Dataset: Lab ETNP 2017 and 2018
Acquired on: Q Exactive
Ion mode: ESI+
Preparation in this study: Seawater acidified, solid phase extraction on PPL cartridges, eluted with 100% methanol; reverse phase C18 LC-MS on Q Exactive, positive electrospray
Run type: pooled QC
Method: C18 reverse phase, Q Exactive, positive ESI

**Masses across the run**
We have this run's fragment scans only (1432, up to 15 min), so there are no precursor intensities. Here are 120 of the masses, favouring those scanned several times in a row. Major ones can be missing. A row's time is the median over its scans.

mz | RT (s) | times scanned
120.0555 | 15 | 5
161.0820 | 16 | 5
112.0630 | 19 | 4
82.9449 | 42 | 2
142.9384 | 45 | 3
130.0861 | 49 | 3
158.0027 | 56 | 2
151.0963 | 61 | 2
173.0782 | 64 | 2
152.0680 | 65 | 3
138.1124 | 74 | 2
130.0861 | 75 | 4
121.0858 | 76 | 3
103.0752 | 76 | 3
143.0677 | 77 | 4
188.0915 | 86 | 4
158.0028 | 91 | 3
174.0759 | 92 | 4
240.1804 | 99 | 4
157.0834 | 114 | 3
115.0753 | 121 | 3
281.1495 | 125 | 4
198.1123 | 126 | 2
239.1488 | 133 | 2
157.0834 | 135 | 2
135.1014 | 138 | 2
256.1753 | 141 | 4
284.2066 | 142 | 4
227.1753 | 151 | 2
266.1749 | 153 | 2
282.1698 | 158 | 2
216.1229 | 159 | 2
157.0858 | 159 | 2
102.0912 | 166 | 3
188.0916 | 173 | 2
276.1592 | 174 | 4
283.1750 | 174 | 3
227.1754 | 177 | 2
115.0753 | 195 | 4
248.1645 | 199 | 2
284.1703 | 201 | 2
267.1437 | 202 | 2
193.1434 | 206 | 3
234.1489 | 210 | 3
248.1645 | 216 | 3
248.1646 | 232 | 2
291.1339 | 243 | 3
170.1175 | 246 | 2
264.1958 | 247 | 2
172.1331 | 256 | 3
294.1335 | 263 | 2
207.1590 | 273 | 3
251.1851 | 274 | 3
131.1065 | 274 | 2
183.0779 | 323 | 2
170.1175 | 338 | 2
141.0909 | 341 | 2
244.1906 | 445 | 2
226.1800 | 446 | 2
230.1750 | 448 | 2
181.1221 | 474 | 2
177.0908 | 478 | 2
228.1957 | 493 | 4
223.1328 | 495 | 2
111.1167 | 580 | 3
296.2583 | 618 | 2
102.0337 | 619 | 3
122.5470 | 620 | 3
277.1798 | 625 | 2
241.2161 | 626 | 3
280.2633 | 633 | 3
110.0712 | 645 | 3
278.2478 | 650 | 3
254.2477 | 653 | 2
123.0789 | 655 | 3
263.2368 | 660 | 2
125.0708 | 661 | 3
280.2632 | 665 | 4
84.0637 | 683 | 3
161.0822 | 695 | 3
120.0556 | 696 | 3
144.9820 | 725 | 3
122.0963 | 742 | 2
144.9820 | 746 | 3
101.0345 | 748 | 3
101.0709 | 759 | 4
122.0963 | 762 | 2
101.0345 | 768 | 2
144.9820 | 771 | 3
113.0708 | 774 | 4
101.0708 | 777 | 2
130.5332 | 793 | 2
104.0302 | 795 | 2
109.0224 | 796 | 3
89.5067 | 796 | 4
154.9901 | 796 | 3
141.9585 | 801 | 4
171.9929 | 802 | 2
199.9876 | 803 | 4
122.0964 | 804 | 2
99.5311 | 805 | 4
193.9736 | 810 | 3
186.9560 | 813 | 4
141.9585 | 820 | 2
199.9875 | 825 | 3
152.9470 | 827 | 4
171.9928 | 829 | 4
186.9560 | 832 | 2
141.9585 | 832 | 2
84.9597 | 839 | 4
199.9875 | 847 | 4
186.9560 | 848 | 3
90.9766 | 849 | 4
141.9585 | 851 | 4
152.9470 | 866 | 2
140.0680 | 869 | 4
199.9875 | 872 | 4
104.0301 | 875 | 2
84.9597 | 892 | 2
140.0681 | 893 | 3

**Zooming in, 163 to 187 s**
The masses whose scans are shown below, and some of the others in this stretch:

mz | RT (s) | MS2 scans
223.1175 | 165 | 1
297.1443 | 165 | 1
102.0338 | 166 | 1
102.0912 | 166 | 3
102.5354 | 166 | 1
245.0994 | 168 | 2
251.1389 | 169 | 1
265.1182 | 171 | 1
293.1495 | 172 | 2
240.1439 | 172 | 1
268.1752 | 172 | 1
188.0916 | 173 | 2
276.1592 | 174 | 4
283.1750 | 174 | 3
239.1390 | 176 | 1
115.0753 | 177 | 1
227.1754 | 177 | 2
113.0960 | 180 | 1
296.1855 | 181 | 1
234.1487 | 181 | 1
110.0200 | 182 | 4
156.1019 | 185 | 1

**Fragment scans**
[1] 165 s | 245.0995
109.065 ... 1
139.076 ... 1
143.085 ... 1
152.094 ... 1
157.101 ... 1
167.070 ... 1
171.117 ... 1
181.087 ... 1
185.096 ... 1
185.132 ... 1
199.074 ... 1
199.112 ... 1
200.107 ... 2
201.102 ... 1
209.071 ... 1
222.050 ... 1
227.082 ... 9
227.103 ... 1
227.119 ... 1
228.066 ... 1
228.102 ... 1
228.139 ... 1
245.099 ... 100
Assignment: Composition C9H18NaO6+; not identified further. Another ion of the same compound would help confirm this.

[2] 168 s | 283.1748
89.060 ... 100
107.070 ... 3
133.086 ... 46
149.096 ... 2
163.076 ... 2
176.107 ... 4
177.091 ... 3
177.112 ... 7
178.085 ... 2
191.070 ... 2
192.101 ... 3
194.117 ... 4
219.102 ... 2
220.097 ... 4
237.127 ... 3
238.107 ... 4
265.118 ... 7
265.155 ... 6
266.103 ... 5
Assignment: Candidate ion formulas, none certain: C12H27O7+, score 0.55. If right, neutral C12H26O7, [M+H]+. Assuming C12H27O7+: fragment formulas: 177.112 C8H17O4+, 133.086 C6H13O3+, 89.060 C4H9O2+. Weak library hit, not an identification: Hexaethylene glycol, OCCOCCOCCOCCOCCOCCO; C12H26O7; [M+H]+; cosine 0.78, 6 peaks.

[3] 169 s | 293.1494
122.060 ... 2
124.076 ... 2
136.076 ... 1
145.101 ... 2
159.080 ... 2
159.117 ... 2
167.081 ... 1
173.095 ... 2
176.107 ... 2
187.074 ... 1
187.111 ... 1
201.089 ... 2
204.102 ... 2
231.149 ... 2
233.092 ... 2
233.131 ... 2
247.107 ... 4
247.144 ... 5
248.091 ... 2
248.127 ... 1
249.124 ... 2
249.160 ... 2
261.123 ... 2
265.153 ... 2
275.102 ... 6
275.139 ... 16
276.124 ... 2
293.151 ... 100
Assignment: Composition C15H21N2O4+; not identified further. Confidence 0.99.
Annotated peaks:
- 122.060 C7H8NO+
- 124.076 C7H10NO+
- 136.076 C8H10NO+
- 145.101 C11H13+
- 159.080 C11H11O+
- 159.117 C12H15+
- 167.081 C8H11N2O2+
- 173.095 C12H13O+
- 176.107 C11H14NO+
- 204.102 C12H14NO2+ loss of C3H7NO2
- 231.149 C14H19N2O+ loss of CH2O3
- 233.092 C12H13N2O3+ loss of C3H8O
- 247.107 C13H15N2O3+ loss of C2H6O
- 247.144 C14H19N2O2+ loss of CH2O2
- 248.091 C13H14NO4+ loss of C2H7N
- 249.124 C13H17N2O3+ loss of C2H4O
- 249.160 C14H21N2O2+ loss of CO2
- 261.123 C14H17N2O3+ loss of CH4O
- 275.139 C15H19N2O3+ loss of H2O
- 293.151 C15H21N2O4+ precursor

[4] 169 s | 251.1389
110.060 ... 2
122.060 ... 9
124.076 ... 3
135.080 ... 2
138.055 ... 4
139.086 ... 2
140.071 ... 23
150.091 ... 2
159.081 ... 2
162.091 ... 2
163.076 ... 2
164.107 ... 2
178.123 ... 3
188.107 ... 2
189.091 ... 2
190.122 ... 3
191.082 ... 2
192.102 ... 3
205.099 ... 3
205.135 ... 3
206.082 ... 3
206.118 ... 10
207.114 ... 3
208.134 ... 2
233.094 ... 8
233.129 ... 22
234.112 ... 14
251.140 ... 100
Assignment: Composition C13H19N2O3+; not identified further. Confidence 1.00.
Annotated peaks:
- 110.060 C6H8NO+
- 122.060 C7H8NO+
- 124.076 C7H10NO+
- 135.080 C9H11O+
- 138.055 C7H8NO2+
- 139.086 C7H11N2O+
- 140.071 C7H10NO2+
- 150.091 C9H12NO+
- 159.081 C11H11O+ loss of C2H8N2O2
- 162.091 C10H12NO+ loss of C3H7NO2
- 163.076 C10H11O2+ loss of C3H8N2O
- 164.107 C10H14NO+ loss of C3H5NO2
- 178.123 C11H16NO+ loss of C2H3NO2
- 188.107 C12H14NO+ loss of CH5NO2
- 189.091 C12H13O2+ loss of CH6N2O
- 190.122 C12H16NO+ loss of CH3NO2
- 191.082 C10H11N2O2+ loss of C3H8O
- 192.102 C11H14NO2+ loss of C2H5NO
- 206.082 C11H12NO3+ loss of C2H7N
- 206.118 C12H16NO2+ loss of CH3NO
- 208.134 C12H18NO2+ loss of HNCO
- 233.129 C13H17N2O2+ loss of H2O
- 234.112 C13H16NO3+ loss of NH3
- 251.140 C13H19N2O3+ precursor

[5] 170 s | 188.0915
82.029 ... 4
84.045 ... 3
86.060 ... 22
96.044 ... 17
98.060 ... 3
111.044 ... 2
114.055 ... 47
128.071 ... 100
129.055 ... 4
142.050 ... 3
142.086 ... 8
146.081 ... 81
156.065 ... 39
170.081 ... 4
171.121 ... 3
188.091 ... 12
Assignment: Composition C8H14NO4+; not identified further. Confidence 1.00.
Annotated peaks:
- 82.029 C4H4NO+
- 86.060 C4H8NO+
- 96.044 C5H6NO+ loss of C3H8O3
- 114.055 C5H8NO2+ loss of C3H6O2
- 128.071 C6H10NO2+ loss of C2H4O2
- 129.055 C6H9O3+ loss of C2H5NO
- 142.086 C7H12NO2+ loss of CH2O2
- 146.081 C6H12NO3+ loss of C2H2O
- 156.065 C7H10NO3+ loss of CH4O
- 188.091 C8H14NO4+ precursor

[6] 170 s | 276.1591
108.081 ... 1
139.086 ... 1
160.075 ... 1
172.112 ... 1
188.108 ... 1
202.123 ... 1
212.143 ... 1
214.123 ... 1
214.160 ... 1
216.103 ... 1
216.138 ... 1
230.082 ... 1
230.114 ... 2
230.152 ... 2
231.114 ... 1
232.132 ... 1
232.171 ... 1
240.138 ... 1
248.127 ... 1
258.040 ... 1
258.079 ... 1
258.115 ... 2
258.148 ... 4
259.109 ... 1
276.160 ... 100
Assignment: Composition C16H22NO3+; not identified further.

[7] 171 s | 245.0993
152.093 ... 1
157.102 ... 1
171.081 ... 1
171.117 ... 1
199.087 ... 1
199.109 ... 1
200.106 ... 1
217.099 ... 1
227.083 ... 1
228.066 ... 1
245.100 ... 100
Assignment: Composition C9H18NaO6+; not identified further. Another ion of the same compound would help confirm this.

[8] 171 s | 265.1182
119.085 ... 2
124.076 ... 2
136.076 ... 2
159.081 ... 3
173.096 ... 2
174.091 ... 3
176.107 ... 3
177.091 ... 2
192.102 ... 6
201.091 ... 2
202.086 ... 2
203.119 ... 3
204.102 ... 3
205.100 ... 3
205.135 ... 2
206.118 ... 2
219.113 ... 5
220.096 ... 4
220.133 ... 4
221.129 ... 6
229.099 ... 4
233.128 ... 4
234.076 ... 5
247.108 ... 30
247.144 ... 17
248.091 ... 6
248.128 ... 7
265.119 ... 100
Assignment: Best ion formula, uncertain: C13H17N2O4+. Confidence 0.75.
Annotated peaks:
- 119.085 C9H11+
- 124.076 C7H10NO+
- 136.076 C8H10NO+
- 159.081 C11H11O+
- 173.096 C12H13O+ loss of CH4N2O3
- 174.091 C11H12NO+ loss of C2H5NO3
- 176.107 C11H14NO+ loss of C2H3NO3
- 177.091 C11H13O2+ loss of C2H4N2O2
- 192.102 C11H14NO2+ loss of C2H3NO2
- 202.086 C12H12NO2+ loss of CH5NO2
- 203.119 C12H15N2O+ loss of CH2O3
- 204.102 C12H14NO2+ loss of CH3NO2
- 206.118 C12H16NO2+ loss of CHNO2
- 219.113 C12H15N2O2+ loss of CH2O2
- 220.096 C12H14NO3+ loss of CH3NO
- 221.129 C12H17N2O2+ loss of CO2
- 234.076 C12H12NO4+ loss of CH5N
- 247.108 C13H15N2O3+ loss of H2O
- 248.091 C13H14NO4+ loss of NH3
- 265.119 C13H17N2O4+ precursor

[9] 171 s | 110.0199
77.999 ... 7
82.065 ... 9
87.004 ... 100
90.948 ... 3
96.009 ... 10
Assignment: Likely inorganic or metal-containing ion. This scan alone may not settle the call. Confidence 0.90.

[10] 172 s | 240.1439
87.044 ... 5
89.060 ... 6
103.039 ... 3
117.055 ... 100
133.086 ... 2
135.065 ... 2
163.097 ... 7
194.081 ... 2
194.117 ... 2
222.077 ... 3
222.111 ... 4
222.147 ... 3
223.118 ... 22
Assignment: Composition C9H22NO6+; not identified further. Confidence 1.00.
Annotated peaks:
- 87.044 C4H7O2+
- 89.060 C4H9O2+
- 117.055 C5H9O3+
- 163.097 C7H15O4+ loss of C2H7NO2
- 223.118 C9H19O6+ loss of NH3

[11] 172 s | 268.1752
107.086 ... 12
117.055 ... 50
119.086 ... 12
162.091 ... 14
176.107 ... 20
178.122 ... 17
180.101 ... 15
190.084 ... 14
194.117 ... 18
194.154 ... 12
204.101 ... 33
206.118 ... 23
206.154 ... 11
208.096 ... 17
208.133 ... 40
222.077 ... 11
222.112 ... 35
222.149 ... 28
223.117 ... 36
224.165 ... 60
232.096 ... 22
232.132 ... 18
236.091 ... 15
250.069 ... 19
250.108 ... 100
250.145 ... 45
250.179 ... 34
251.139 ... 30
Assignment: Composition C11H26NO6+; not identified further. This scan alone may not settle the call.

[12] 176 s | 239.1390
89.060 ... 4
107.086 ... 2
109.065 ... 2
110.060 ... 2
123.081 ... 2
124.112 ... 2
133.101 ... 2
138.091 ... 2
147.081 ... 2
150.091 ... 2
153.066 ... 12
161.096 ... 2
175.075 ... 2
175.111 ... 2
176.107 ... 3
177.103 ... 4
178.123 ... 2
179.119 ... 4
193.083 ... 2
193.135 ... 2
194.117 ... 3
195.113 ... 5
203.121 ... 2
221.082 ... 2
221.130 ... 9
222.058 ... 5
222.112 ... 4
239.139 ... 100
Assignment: Likely formula C12H18N2O3 ([M+H]+, ion C12H19N2O3+). Confidence 0.78.
Annotated peaks:
- 107.086 C8H11+
- 109.065 C7H9O+
- 110.060 C6H8NO+
- 123.081 C8H11O+
- 124.112 C8H14N+
- 133.101 C10H13+
- 138.091 C8H12NO+
- 147.081 C10H11O+ loss of C2H8N2O2
- 150.091 C9H12NO+ loss of C3H7NO2
- 153.066 C7H9N2O2+ loss of C5H10O
- 161.096 C11H13O+ loss of CH6N2O2
- 175.075 C11H11O2+
- 176.107 C11H14NO+ loss of CH5NO2
- 177.103 C10H13N2O+ loss of C2H6O2
- 178.123 C11H16NO+ loss of CH3NO2
- 194.117 C11H16NO2+ loss of CH3NO
- 195.113 C10H15N2O2+ loss of C2H4O
- 222.112 C12H16NO3+ loss of NH3
- 239.139 C12H19N2O3+ precursor

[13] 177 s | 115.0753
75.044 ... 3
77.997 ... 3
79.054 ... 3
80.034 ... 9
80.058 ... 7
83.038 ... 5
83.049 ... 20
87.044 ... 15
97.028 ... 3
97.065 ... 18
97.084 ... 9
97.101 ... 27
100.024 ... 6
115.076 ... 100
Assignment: Likely formula C6H10O2 ([M+H]+, ion C6H11O2+).

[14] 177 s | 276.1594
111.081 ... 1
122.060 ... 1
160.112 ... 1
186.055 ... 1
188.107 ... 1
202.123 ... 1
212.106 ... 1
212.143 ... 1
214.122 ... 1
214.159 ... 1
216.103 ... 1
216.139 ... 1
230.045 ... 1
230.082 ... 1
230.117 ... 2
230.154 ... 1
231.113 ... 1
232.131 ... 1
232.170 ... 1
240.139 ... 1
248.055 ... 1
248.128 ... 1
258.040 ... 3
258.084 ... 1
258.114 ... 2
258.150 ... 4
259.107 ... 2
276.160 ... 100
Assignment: Best ion formula, uncertain: C16H22NO3+. Confidence 0.80.
Candidates for C16H21NO3 [M+H]+, with the chance of each:
- 0.09 Annotine, CC12CC34C5CCCN3CC=CC4(O)C1CC5OC2=O
- 0.04 Annotinine, CC1CC23C4CCCN2CC2OC2C13C1CC4OC1=O
- 0.04 O=C1CC2=C(CCCN3CCC4=CCC(O)CC423)CO1
- 0.83 none of these
Annotated peaks:
- 111.081 C7H11O+
- 122.060 C7H8NO+
- 160.112 C11H14N+
- 188.107 C12H14NO+ loss of C4H8O2
- 202.123 C13H16NO+ loss of C3H6O2
- 212.106 C14H14NO+
- 212.143 C15H18N+ loss of CH2O2 + H2O
- 214.122 C14H16NO+ loss of C2H6O2
- 214.159 C15H20N+ loss of CH2O3
- 216.103 C13H14NO2+ loss of C3H8O
- 216.139 C14H18NO+ loss of C2H4O2
- 230.117 C14H16NO2+ loss of C2H6O
- 230.154 C15H20NO+ loss of CH2O2
- 232.170 C15H22NO+ loss of CO2
- 240.139 C16H18NO+ loss of 2 H2O
- 248.128 C14H18NO3+ loss of C2H4
- 276.160 C16H22NO3+ precursor

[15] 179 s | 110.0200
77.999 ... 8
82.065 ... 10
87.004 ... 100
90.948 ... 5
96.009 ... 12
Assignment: Likely inorganic or metal-containing ion. This scan alone may not settle the call. Confidence 0.90.

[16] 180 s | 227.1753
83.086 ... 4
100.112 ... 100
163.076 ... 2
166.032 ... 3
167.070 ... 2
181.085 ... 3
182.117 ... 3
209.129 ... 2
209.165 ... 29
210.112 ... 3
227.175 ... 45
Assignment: Composition C12H23N2O2+; not identified further. Confidence 1.00.
Annotated peaks:
- 83.086 C6H11+
- 100.112 C6H14N+
- 209.165 C12H21N2O+ loss of H2O
- 227.175 C12H23N2O2+ precursor

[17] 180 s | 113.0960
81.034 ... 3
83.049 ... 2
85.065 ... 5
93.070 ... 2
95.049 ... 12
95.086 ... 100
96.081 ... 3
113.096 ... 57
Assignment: Likely formula C7H12O ([M+H]+, ion C7H13O+). Confidence 0.98.
Candidates for C7H12O [M+H]+, with the chance of each:
- 0.34 2-methylcyclohexanone, CC1CCCCC1=O
- 0.05 4-Heptenal, CCC=CCCC=O
- 0.05 5-Methyl-5-hexen-2-one, C=C(C)CCC(C)=O
- 0.05 5-Hepten-2-one, CC=CCCC(C)=O
- 0.04 4-methylcyclohexanone, CC1CCC(=O)CC1
- 0.47 none of these
Annotated peaks:
- 85.065 C5H9O+ loss of C2H4
- 95.086 C7H11+ loss of H2O
- 113.096 C7H13O+ precursor

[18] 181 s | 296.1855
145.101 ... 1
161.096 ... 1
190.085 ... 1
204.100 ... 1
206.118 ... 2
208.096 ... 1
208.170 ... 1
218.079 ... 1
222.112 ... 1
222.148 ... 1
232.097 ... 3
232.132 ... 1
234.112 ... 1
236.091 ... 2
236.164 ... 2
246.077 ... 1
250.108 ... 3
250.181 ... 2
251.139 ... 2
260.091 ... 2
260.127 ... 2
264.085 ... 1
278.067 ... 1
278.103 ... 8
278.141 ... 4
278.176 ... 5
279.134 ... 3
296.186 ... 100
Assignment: Best ion formula, uncertain: C16H26NO4+.

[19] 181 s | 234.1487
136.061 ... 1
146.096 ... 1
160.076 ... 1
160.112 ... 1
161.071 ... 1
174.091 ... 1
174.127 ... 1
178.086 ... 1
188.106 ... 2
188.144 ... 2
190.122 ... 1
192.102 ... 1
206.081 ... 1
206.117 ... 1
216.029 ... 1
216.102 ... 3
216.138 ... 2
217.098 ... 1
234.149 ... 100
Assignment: Composition C14H20NO2+; not identified further. Confidence 1.00.
Annotated peaks:
- 146.096 C10H12N+ loss of C4H8O2
- 160.076 C10H10NO+ loss of C4H10O
- 160.112 C11H14N+ loss of C3H6O2
- 174.091 C11H12NO+ loss of C3H8O
- 174.127 C12H16N+ loss of C2H4O2
- 178.086 C10H12NO2+ loss of C4H8
- 188.144 C13H18N+ loss of CH2O2
- 190.122 C12H16NO+ loss of C2H4O
- 192.102 C11H14NO2+ loss of C3H6
- 206.117 C12H16NO2+ loss of C2H4
- 216.138 C14H18NO+ loss of H2O
- 234.149 C14H20NO2+ precursor

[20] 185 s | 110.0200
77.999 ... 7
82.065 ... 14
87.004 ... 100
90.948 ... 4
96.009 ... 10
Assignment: Likely inorganic or metal-containing ion. This scan alone may not settle the call. Confidence 0.90.

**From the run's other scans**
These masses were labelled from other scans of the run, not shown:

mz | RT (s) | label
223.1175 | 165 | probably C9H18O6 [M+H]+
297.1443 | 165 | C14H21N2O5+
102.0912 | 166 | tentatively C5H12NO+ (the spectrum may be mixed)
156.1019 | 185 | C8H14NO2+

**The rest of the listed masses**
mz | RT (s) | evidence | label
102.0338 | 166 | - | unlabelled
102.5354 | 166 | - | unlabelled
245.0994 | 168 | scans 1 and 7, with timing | probably [M+Na]+ of the molecule that gives 223.1175 (C9H18O6)
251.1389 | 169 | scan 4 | C13H19N2O3+
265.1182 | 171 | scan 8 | tentatively C13H17N2O4+
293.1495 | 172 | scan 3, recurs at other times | C15H21N2O4+ (perhaps background, or a peak's tail)
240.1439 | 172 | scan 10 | C9H22NO6+
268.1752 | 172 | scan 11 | probably C11H26NO6+
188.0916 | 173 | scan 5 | C8H14NO4+
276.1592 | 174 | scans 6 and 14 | probably C16H22NO3+
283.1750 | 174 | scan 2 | unlabelled
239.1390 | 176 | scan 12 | probably C12H18N2O3 [M+H]+
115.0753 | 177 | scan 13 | probably C6H10O2 [M+H]+
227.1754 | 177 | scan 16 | C12H23N2O2+
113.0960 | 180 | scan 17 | probably C7H12O [M+H]+
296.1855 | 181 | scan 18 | tentatively C16H26NO4+
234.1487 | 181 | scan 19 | C14H20NO2+
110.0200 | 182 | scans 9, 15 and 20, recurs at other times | probably an inorganic or metal-containing ion (perhaps background, or a peak's tail)

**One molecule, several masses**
- At 165 s, 2 masses probably come from one molecule, C9H18O6: 223.1175 [M+H]+ and 245.0994 [M+Na]+.